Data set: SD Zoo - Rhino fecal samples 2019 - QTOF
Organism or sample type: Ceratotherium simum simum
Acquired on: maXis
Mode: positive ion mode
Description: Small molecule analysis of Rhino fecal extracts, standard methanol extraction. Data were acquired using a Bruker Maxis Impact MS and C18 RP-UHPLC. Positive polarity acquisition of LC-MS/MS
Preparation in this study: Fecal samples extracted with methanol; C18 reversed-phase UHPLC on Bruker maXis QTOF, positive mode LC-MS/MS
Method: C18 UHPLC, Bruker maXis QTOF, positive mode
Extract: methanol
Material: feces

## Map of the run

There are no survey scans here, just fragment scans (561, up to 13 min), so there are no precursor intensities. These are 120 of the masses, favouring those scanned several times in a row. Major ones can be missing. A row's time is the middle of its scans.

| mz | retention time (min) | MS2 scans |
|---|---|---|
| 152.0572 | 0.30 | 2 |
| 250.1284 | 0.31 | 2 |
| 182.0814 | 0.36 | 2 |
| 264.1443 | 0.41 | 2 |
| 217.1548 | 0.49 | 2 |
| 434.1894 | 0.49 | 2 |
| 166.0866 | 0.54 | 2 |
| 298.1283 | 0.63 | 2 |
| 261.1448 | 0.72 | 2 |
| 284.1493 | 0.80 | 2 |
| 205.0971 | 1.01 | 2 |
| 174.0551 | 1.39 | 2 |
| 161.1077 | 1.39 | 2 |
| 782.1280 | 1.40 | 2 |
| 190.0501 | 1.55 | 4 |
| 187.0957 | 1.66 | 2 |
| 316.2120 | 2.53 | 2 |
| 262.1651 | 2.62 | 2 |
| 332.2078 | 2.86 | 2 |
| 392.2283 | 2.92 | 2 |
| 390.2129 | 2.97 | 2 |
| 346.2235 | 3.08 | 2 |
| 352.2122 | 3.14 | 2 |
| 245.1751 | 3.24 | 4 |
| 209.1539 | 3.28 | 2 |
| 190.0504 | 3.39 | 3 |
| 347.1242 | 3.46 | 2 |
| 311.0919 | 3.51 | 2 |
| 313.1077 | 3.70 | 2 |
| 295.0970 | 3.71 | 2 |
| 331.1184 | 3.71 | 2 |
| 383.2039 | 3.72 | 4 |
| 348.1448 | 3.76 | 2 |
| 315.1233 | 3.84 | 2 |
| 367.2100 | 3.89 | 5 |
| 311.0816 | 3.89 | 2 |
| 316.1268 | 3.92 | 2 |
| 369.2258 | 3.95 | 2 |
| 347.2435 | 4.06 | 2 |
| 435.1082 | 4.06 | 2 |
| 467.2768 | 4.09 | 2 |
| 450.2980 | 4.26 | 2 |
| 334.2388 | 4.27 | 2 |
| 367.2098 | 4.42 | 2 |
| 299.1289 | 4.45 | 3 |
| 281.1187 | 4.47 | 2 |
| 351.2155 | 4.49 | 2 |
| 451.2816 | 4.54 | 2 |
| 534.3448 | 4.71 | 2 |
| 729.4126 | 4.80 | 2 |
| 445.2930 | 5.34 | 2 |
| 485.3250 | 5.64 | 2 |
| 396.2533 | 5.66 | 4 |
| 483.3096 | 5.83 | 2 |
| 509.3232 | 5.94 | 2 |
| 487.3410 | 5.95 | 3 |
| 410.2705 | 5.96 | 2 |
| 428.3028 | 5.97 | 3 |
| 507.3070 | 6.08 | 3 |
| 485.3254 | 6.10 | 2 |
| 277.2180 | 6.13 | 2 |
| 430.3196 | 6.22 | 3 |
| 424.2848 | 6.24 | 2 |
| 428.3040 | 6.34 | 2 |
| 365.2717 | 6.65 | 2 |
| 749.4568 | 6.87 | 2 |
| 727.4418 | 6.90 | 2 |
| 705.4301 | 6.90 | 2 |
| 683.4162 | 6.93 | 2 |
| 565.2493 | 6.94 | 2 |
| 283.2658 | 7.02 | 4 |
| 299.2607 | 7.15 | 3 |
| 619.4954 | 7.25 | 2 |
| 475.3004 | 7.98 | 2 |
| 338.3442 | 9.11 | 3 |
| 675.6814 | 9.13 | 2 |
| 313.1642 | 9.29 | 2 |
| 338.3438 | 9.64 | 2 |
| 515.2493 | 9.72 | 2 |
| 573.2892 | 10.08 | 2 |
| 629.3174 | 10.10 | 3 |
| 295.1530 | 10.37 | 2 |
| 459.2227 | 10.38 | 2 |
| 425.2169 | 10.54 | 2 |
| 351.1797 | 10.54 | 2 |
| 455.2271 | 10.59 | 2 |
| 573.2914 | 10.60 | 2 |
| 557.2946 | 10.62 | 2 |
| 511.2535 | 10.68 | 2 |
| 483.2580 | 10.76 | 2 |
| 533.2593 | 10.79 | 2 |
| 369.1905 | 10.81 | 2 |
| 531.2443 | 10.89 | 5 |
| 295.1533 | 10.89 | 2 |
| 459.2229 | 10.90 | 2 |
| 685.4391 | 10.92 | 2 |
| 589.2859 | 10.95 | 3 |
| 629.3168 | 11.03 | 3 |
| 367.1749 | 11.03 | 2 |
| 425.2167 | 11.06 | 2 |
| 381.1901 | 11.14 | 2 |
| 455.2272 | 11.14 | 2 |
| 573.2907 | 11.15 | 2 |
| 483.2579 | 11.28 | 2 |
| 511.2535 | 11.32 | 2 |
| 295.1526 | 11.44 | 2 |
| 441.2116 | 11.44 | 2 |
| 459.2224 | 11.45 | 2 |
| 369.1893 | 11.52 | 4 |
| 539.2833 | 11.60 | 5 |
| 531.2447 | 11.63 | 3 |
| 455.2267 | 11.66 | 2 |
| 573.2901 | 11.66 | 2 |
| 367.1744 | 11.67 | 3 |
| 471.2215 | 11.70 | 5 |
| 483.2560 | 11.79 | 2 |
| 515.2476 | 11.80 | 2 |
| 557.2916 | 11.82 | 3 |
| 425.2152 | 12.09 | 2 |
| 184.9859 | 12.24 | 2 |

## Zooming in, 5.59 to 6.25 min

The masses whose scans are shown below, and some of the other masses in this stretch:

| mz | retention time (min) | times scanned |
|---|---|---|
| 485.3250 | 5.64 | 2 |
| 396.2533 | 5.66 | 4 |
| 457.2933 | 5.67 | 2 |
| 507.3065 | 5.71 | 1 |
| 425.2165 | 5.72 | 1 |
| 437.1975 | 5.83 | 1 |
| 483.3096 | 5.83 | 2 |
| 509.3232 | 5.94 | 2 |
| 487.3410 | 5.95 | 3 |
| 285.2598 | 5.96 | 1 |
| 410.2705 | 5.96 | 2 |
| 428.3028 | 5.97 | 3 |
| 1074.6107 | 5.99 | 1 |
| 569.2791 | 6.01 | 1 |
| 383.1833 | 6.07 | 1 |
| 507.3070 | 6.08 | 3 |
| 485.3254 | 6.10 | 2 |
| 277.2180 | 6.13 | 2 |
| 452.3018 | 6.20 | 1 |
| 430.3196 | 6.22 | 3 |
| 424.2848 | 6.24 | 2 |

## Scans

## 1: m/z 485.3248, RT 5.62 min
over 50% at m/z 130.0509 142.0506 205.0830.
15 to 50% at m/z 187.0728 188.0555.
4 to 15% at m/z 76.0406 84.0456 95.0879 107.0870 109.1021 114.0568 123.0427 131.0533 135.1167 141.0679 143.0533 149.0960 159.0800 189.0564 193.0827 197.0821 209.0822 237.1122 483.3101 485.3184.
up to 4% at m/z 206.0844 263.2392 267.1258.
Tentatively O=CCCCCCCCCCCCCCCCCC(=O)NC(CCC(=O)NCC(=O)O)C(=O)O or a related isomer (C25H44N2O7, [M+H]+). Confidence 0.51. Likely class: Carboxylic acids and derivatives.
Peak assignments:
- 76.0406 C2H6NO2+
- 84.0456 C4H6NO+
- 107.0870 C8H11+
- 109.1021 C8H13+
- 114.0568 C5H8NO2+
- 130.0509 C5H8NO3+
- 135.1167 C10H15+
- 141.0679 C6H9N2O2+
- 142.0506 C6H8NO3+
- 149.0960 C10H13O+
- 187.0728 C7H11N2O4+
- 188.0555 C7H10NO5+
- 193.0827 C6H13N2O5+
- 197.0821 C10H13O4+
- 205.0830 C7H13N2O5+
- 209.0822 C11H13O4+
- 237.1122 C13H17O4+
Ranked candidates for C25H44N2O7 [M+H]+:
- O=CCCCCCCCCCCCCCCCCC(=O)NC(CCC(=O)NCC(=O)O)C(=O)O, p=0.40
- something else, p=0.60

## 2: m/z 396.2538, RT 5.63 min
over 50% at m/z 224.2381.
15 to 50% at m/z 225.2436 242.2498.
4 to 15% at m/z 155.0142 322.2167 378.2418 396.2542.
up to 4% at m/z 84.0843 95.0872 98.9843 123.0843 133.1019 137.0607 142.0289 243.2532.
Level 3: related to LPE O-16:1, with -C3H6 (-42.0470 Da). Ion C18H39NO6P+, neutral C18H38NO6P. The link is tentative.
Peak assignments:
- 95.0872 C7H11+
- 98.9843 H4O4P+
- 224.2381 C15H30N+
- 242.2498 C15H32NO+
- 322.2167 C15H33NO4P+ (loss of C3H6O2)
- 378.2418 C18H37NO5P+ (loss of H2O)
- 396.2542 C18H39NO6P+ (precursor)

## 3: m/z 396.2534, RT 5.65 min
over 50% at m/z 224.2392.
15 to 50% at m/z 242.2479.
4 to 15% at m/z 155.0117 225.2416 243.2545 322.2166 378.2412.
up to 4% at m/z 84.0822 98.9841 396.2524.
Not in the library, but it fragments like LPE O-16:1 offset by -42.0470 = -C3H6. That gives C18H38NO6P ([M+H]+). Reads as C3H6 fewer (shorter chain). The link is tentative.
Peak assignments:
- 84.0822 C5H10N+
- 98.9841 H4O4P+
- 155.0117 C3H8O5P+
- 224.2392 C15H30N+
- 242.2479 C15H32NO+
- 322.2166 C15H33NO4P+ (loss of C3H6O2)
- 378.2412 C18H37NO5P+ (loss of H2O)
- 396.2524 C18H39NO6P+ (precursor)

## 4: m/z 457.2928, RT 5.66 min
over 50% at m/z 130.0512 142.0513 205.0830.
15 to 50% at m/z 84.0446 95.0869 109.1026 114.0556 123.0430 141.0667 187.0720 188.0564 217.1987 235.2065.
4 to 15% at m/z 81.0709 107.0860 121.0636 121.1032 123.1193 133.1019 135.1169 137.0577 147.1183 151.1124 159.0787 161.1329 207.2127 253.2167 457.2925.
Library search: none. Formula: undetermined. Low-mass fragments fit 147.1183 C11H15+, 142.0513 C6H8NO3+, 133.1019 C10H13+, 130.0512 C5H8NO3+, 121.1032 C9H13+, 114.0556 C5H8NO2+, 109.1026 C8H13+, 107.0860 C8H11+, 95.0869 C7H11+, 84.0446 C4H6NO+, 81.0709 C6H9+. Commonly read as 84.0446 (glutamate or glutamine fragment), though other structures fit.

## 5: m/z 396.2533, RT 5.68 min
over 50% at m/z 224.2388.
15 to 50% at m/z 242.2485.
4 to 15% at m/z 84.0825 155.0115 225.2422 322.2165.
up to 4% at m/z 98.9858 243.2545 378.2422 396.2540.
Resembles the [M+H]+ spectrum of LPE O-16:1 (m/z 438.2979); the precursor differs by -C3H6. That gives C18H38NO6P ([M+H]+). Most simply C3H6 fewer (shorter chain), position undetermined.
Peak assignments:
- 84.0825 C5H10N+
- 98.9858 H4O4P+
- 155.0115 C3H8O5P+
- 224.2388 C15H30N+
- 242.2485 C15H32NO+
- 322.2165 C15H33NO4P+ (loss of C3H6O2)
- 378.2422 C18H37NO5P+ (loss of H2O)
- 396.2540 C18H39NO6P+ (precursor)

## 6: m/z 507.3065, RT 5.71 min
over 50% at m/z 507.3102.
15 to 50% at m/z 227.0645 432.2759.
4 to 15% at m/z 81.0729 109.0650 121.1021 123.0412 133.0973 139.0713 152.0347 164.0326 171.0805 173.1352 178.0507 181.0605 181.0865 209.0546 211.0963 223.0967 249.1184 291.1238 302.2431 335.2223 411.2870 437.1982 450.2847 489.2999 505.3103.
Appears at about the same time as scan 1, and together they fit one molecule, C25H44N2O7, as [M+H]+ there and [M+Na]+ here. That would make the ion C25H44N2NaO7+.
Peak assignments:
- 109.0650 C7H9O+
- 121.1021 C9H13+
- 133.0973 C5H13N2O2+
- 139.0713 C3H11N2O4+
- 152.0347 C7H6NO3+
- 164.0326 C6H7NNaO3+
- 171.0805 C12H11O+
- 178.0507 C9H8NO3+
- 181.0605 C6H10N2NaO3+
- 181.0865 C10H13O3+
- 209.0546 C7H10N2NaO4+
- 227.0645 C7H12N2NaO5+
- 291.1238 C14H20NaO5+
- 432.2759 C23H39NNaO5+ (loss of C2H5NO2)
- 489.2999 C25H42N2NaO6+ (loss of H2O)
- 507.3102 C25H44N2NaO7+ (precursor)
Ranked candidates for C25H44N2O7 [M+Na]+:
- O=CCCCCCCCCCCCCCCCCC(=O)NC(CCC(=O)NCC(=O)O)C(=O)O, p=0.35
- something else, p=0.65

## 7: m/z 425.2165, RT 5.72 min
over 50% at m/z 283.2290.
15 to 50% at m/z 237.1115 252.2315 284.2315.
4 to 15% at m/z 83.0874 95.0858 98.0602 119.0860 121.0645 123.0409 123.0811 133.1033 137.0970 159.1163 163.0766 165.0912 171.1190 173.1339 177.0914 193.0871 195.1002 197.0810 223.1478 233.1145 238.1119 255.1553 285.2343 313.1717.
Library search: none. Formula: undetermined. Low-mass fragments fit 173.1339 C13H17+, 171.1190 C13H15+, 133.1033 C10H13+, 119.0860 C9H11+, 95.0858 C7H11+.

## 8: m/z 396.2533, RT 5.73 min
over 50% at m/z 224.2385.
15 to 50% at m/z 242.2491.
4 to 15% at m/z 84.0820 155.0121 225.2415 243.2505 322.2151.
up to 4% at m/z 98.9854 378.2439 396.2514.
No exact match. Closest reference: LPE O-16:1 ([M+H]+ 438.2979), shifted by -42.0470 (-C3H6). That gives C18H38NO6P ([M+H]+). Suggests C3H6 fewer (shorter chain). Treat the relationship as a lead only.
Peak assignments:
- 84.0820 C5H10N+
- 98.9854 H4O4P+
- 155.0121 C3H8O5P+
- 224.2385 C15H30N+
- 242.2491 C15H32NO+
- 322.2151 C15H33NO4P+ (loss of C3H6O2)
- 378.2439 C18H37NO5P+ (loss of H2O)
- 396.2514 C18H39NO6P+ (precursor)

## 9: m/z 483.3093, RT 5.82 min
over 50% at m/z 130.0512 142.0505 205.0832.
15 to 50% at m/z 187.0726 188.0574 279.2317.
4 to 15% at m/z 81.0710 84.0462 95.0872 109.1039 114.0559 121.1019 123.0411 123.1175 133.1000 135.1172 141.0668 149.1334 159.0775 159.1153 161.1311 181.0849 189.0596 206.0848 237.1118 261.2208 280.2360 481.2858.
Ion C25H43N2O7+, likely [M+H]+ of C25H42N2O7; structure open. Confidence 0.76. Likely class: Carboxylic acids and derivatives.
Peak assignments:
- 81.0710 C6H9+
- 84.0462 C4H6NO+
- 95.0872 C7H11+
- 114.0559 C5H8NO2+
- 121.1019 C9H13+
- 123.1175 C9H15+
- 130.0512 C5H8NO3+
- 135.1172 C10H15+
- 141.0668 C6H9N2O2+
- 142.0505 C6H8NO3+
- 149.1334 C11H17+
- 159.0775 C6H11N2O3+
- 187.0726 C7H11N2O4+
- 188.0574 C7H10NO5+
- 205.0832 C7H13N2O5+
- 261.2208 C13H29N2O3+

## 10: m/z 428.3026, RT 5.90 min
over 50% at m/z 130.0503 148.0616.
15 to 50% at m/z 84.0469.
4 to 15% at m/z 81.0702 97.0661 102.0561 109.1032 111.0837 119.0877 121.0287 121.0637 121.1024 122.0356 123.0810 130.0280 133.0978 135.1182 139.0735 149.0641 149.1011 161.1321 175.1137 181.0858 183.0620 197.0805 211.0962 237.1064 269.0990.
Ion C23H42NO6+, likely [M+H]+ of C23H41NO6; structure open. Confidence 0.95. Likely class: Carboxylic acids and derivatives.
Peak assignments:
- 81.0702 C6H9+
- 97.0661 C6H9O+
- 102.0561 C4H8NO2+
- 121.0287 C7H5O2+
- 121.1024 C9H13+
- 123.0810 C8H11O+
- 130.0503 C5H8NO3+
- 135.1182 C10H15+
- 148.0616 C5H10NO4+
- 175.1137 C12H15O+

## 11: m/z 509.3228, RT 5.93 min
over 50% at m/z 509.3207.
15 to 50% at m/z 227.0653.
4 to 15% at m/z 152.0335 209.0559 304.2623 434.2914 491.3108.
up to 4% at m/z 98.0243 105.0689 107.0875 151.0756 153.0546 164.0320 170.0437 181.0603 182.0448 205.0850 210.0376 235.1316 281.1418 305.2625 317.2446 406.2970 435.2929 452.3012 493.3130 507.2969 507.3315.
Best ion formula, uncertain: C25H46N2NaO7+. A better scan would help confirm this. Confidence 0.67.
Peak assignments:
- 98.0243 C4H4NO2+
- 151.0756 C9H11O2+
- 152.0335 C5H7NNaO3+
- 153.0546 C8H9O3+
- 164.0320 C6H7NNaO3+
- 170.0437 C5H9NNaO4+
- 181.0603 C6H10N2NaO3+
- 205.0850 C10H14NaO3+
- 210.0376 C7H9NNaO5+
- 227.0653 C7H12N2NaO5+
- 281.1418 C15H21O5+
- 304.2623 C18H35NNaO+
- 305.2625 C19H33N2O+
- 317.2446 C16H33N2O4+
- 434.2914 C23H41NNaO5+ (loss of C2H5NO2)
- 491.3108 C25H44N2NaO6+ (loss of H2O)
- 509.3207 C25H46N2NaO7+ (precursor)

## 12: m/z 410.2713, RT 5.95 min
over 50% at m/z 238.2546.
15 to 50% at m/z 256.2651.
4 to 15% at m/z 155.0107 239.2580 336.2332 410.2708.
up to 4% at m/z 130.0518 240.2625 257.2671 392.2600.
Formula C26H35NO3 ([M+H]+), rings plus double bonds: 10. No structure assigned.
Peak assignments:
- 336.2332 C23H30NO+ (loss of C3H6O2)
- 410.2708 C26H36NO3+ (precursor)

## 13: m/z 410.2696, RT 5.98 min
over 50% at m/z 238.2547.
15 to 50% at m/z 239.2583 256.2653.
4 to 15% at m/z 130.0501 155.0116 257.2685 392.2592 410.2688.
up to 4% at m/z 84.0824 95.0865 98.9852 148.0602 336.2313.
[M+H]+ of LPE O-14:1, C19H40NO6P. Confidence 0.92.
Peak assignments:
- 130.0501 C5H8NO3+
- 155.0116 C3H8O5P+
- 238.2547 C16H32N+
- 256.2653 C16H34NO+
- 392.2592 C19H39NO5P+ (loss of H2O)
- 410.2688 C19H41NO6P+ (precursor)

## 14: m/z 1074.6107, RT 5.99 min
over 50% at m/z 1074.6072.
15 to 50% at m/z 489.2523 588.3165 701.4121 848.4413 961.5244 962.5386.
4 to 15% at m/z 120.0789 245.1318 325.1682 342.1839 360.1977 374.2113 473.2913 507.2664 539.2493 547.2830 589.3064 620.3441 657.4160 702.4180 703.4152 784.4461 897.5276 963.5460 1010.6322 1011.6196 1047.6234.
Ion C56H84N9O10S+, likely [M+H]+ of C56H83N9O10S; structure open. Confidence 0.89. Likely class: Carboxylic acids and derivatives.
Peak assignments:
- 961.5244 C50H73N8O9S+
- 1074.6072 C56H84N9O10S+ (precursor)
Ranked candidates for C56H83N9O10S [M+H]+:
- CCC(C)C1N=C(O)C(CC(C)C)N=C(O)C(CC[S+](C)[O-])N=C(O)C(C(C)CC)N=C(O)C(C(C)C)N=C(O)C(Cc2ccccc2)N=C(O)C(Cc2ccccc2)N=C(O)C2CCCN2C(=O)C2CCCN2C1=O, p=0.49
- Cyclolinopeptide C, CCC(C)C1NC(=O)C(CC[S+](C)[O-])NC(=O)C(C(C)CC)NC(=O)C(C(C)C)NC(=O)C(Cc2ccccc2)NC(=O)C(Cc2ccccc2)NC(=O)C2CCCN2C(=O)C2CCCN2C(=O)C(C(C)CC)NC1=O, p=0.18
- something else, p=0.33

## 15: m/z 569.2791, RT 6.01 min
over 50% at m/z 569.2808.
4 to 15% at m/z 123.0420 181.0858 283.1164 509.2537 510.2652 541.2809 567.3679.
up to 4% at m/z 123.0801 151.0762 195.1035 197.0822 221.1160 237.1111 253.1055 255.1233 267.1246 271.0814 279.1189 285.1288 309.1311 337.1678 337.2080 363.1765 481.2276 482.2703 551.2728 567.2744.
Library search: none. Formula: undetermined. Precursor loses H2O to 551.2728.

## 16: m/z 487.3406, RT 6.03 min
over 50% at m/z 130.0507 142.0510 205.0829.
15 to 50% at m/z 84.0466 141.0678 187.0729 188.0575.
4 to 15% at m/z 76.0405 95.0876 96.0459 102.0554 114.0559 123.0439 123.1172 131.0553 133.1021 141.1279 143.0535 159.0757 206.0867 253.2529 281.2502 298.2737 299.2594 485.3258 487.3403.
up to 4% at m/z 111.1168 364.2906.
Ion C25H47N2O7+, likely [M+H]+ of C25H46N2O7; structure open. Confidence 0.81. Likely class: Carboxylic acids and derivatives.
Peak assignments:
- 76.0405 C2H6NO2+
- 96.0459 C5H6NO+
- 102.0554 C4H8NO2+
- 114.0559 C5H8NO2+
- 123.1172 C9H15+
- 130.0507 C5H8NO3+
- 133.1021 C10H13+
- 141.0678 C6H9N2O2+
- 141.1279 C9H17O+
- 142.0510 C6H8NO3+
- 187.0729 C7H11N2O4+
- 188.0575 C7H10NO5+
- 205.0829 C7H13N2O5+
- 253.2529 C17H33O+
- 281.2502 C18H33O2+
- 299.2594 C18H35O3+
- 487.3403 C25H47N2O7+ (precursor)
Ranked candidates for C25H46N2O7 [M+H]+:
- CCCCCCC(O)CCCCCCCCCCC(=O)NC(CCC(=O)NCC(=O)O)C(=O)O (in silico), p=0.17
- something else, p=0.83

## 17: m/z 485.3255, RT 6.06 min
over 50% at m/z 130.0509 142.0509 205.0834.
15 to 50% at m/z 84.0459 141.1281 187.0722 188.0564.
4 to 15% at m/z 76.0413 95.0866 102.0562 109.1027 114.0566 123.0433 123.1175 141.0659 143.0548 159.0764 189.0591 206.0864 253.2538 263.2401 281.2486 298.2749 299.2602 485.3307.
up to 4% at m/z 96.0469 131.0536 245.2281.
Ion C25H45N2O7+, likely [M+H]+ of C25H44N2O7; structure open. Confidence 0.99. Likely class: Carboxylic acids and derivatives.
Peak assignments:
- 84.0459 C4H6NO+
- 95.0866 C7H11+
- 102.0562 C4H8NO2+
- 109.1027 C8H13+
- 114.0566 C5H8NO2+
- 123.1175 C9H15+
- 130.0509 C5H8NO3+
- 141.0659 C6H9N2O2+
- 141.1281 C9H17O+
- 142.0509 C6H8NO3+
- 159.0764 C6H11N2O3+
- 187.0722 C7H11N2O4+
- 188.0564 C7H10NO5+
- 205.0834 C7H13N2O5+
- 253.2538 C17H33O+
- 263.2401 C18H31O+
- 281.2486 C18H33O2+
- 298.2749 C18H36NO2+
- 299.2602 C18H35O3+
- 485.3307 C25H45N2O7+ (precursor)

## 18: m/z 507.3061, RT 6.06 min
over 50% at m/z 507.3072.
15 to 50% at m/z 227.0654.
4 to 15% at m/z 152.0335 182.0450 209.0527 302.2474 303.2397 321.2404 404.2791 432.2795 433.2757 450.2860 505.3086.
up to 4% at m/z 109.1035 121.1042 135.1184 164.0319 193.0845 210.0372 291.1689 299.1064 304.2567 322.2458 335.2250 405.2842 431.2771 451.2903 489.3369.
Comes out with scan 17, and together they fit one molecule, C25H44N2O7, as [M+H]+ there and [M+Na]+ here. That would make the ion C25H44N2NaO7+.
Peak assignments:
- 135.1184 C10H15+
- 152.0335 C5H7NNaO3+
- 164.0319 C6H7NNaO3+
- 210.0372 C7H9NNaO5+
- 227.0654 C7H12N2NaO5+
- 291.1689 C14H24N2NaO3+
- 302.2474 C18H33NNaO+
- 335.2250 C20H31O4+
- 404.2791 C22H39NNaO4+
- 432.2795 C25H38NO5+
- 433.2757 C24H37N2O5+
- 507.3072 C25H44N2NaO7+ (precursor)
Ranked candidates for C25H44N2O7 [M+Na]+:
- O=CCCCCCCCCCCCCCCCCC(=O)NC(CCC(=O)NCC(=O)O)C(=O)O, p=0.43
- something else, p=0.57

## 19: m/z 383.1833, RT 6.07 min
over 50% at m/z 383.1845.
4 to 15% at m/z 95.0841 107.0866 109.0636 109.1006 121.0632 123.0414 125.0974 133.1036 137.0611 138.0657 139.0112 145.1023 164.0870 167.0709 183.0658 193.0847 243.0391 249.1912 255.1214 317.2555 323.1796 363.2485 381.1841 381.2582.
Ion C21H28NaO5+, likely [M+Na]+ of C21H28O5; structure open. Confidence 0.77.
Peak assignments:
- 107.0866 C8H11+
- 109.0636 C5H10NaO+
- 121.0632 C6H10NaO+
- 125.0974 C8H13O+
- 145.1023 C11H13+
- 167.0709 C9H11O3+
- 183.0658 C9H11O4+
- 193.0847 C9H14NaO3+
- 255.1214 C11H20NaO5+
- 383.1845 C21H28NaO5+ (precursor)

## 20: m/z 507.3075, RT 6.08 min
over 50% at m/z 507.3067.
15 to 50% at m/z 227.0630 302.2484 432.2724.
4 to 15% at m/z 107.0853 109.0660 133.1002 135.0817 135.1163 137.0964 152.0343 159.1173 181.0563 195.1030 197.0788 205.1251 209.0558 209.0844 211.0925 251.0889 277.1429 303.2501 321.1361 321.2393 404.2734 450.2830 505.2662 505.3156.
Comes out with scan 17, and the two masses fit one molecule, C25H44N2O7, as [M+H]+ there and [M+Na]+ here. So this ion is probably C25H44N2NaO7+.
Peak assignments:
- 107.0853 C8H11+
- 109.0660 C7H9O+
- 135.0817 C9H11O+
- 137.0964 C9H13O+
- 152.0343 C7H6NO3+
- 159.1173 C12H15+
- 195.1030 C11H15O3+
- 205.1251 C13H17O2+
- 209.0844 C14H11NO+•
- 211.0925 C6H15N2O6+
- 321.2393 C15H33N2O5+
- 432.2724 C23H39NNaO5+ (loss of C2H5NO2)
- 450.2830 C23H41NNaO6+ (loss of C2H3NO)
- 507.3067 C25H44N2NaO7+ (precursor)
Ranked candidates for C25H44N2O7 [M+Na]+:
- O=CCCCCCCCCCCCCCCCCC(=O)NC(CCC(=O)NCC(=O)O)C(=O)O, p=0.39
- something else, p=0.61

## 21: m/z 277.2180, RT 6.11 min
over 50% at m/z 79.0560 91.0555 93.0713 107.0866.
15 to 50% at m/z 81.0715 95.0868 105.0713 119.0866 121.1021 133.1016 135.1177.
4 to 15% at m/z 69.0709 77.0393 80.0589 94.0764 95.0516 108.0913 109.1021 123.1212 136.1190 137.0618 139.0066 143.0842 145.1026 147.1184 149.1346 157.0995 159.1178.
The ion is C18H29O2+. Confidence 1.00. Likely class: Fatty Acyls.
Peak assignments:
- 69.0709 C5H9+
- 77.0393 C6H5+
- 81.0715 C6H9+
- 91.0555 C7H7+
- 93.0713 C7H9+
- 95.0868 C7H11+
- 105.0713 C8H9+
- 107.0866 C8H11+
- 109.1021 C8H13+
- 119.0866 C9H11+
- 121.1021 C9H13+
- 133.1016 C10H13+
- 135.1177 C10H15+
- 145.1026 C11H13+
- 147.1184 C11H15+
- 149.1346 C11H17+
- 159.1178 C12H15+

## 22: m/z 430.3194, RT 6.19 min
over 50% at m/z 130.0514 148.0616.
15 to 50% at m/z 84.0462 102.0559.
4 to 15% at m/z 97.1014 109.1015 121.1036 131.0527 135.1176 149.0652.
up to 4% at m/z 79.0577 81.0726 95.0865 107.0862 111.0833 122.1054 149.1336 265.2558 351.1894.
Tentatively 2-(12-hydroxyoctadecanoylamino)pentanedioic acid, CCCCCCC(O)CCCCCCCCCCC(=O)NC(CCC(=O)O)C(=O)O or a related isomer (C23H43NO6, [M+H]+). Confidence 0.53. Likely class: Carboxylic acids and derivatives.
Peak assignments:
- 84.0462 C4H6NO+
- 97.1014 C7H13+
- 102.0559 C4H8NO2+
- 109.1015 C8H13+
- 130.0514 C5H8NO3+
- 135.1176 C10H15+
- 148.0616 C5H10NO4+
Ranked candidates for C23H43NO6 [M+H]+:
- 2-(12-hydroxyoctadecanoylamino)pentanedioic acid, CCCCCCC(O)CCCCCCCCCCC(=O)NC(CCC(=O)O)C(=O)O, p=0.33
- 3-hydroxyoctadecanoyl glutamic acid, CCCCCCCCCCCCCCCC(O)CC(=O)NC(CCC(=O)O)C(=O)O (in silico), p=0.06
- something else, p=0.61

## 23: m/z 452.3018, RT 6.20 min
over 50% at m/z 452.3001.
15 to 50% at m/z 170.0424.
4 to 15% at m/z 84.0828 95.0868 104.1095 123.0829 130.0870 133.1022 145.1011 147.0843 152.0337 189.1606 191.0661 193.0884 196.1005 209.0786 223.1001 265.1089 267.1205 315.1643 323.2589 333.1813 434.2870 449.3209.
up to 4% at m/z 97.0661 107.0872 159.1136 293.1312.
Appears at about the same time as scan 22, and the two masses fit one molecule, C23H43NO6, as [M+H]+ there and [M+Na]+ here. So this ion is probably C23H43NNaO6+.

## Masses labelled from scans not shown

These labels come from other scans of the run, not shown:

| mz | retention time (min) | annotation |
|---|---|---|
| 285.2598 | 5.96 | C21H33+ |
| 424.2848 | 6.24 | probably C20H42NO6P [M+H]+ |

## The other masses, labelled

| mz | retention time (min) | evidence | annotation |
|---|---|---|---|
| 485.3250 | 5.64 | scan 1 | tentatively O=CCCCCCCCCCCCCCCCCC(=O)NC(CCC(=O)NCC(=O)O)C(=O)O or an isomer, C25H44N2O7 [M+H]+ |
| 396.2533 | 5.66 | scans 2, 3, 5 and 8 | probably C18H38NO6P [M+H]+ |
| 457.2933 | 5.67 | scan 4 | not assigned |
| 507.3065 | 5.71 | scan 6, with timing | probably [M+Na]+ of the molecule that gives 485.3250 (C25H44N2O7) |
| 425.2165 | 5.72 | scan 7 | not assigned |
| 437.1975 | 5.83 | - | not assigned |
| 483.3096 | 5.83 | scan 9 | probably C25H42N2O7 [M+H]+ |
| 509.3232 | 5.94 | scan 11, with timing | probably [M+Na]+ of the molecule that gives 487.3410 (C25H46N2O7) |
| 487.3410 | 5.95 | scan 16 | probably C25H46N2O7 [M+H]+ |
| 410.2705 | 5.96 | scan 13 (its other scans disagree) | LPE O-14:1, C19H40NO6P [M+H]+ |
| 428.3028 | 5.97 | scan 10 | probably C23H41NO6 [M+H]+ |
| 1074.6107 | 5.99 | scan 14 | probably C56H83N9O10S [M+H]+ |
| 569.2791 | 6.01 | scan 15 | not assigned |
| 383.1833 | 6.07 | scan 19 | probably C21H28O5 [M+Na]+ |
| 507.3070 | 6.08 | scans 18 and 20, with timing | probably [M+Na]+ of the molecule that gives 485.3254 (C25H44N2O7) |
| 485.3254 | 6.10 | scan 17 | probably C25H44N2O7 [M+H]+ |
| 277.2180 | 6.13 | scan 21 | C18H29O2+ |
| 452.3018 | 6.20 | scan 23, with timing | probably [M+Na]+ of the molecule that gives 430.3196 (C23H43NO6) |
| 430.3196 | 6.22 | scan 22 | tentatively 2-(12-hydroxyoctadecanoylamino)pentanedioic acid or an isomer, C23H43NO6 [M+H]+ |

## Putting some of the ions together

- At 5.64 min, 2 masses probably come from one molecule, tentatively O=CCCCCCCCCCCCCCCCCC(=O)NC(CCC(=O)NCC(=O)O)C(=O)O or an isomer (C25H44N2O7): 485.3250 [M+H]+ and 507.3065 [M+Na]+.
- At 5.95 min, 2 masses probably come from one molecule, C25H46N2O7: 487.3410 [M+H]+ and 509.3232 [M+Na]+.
- At 6.10 min, 2 masses probably come from one molecule, C25H44N2O7: 485.3254 [M+H]+ and 507.3070 [M+Na]+.
- At 6.22 min, 2 masses probably come from one molecule, tentatively 2-(12-hydroxyoctadecanoylamino)pentanedioic acid or an isomer (C23H43NO6): 430.3196 [M+H]+ and 452.3018 [M+Na]+.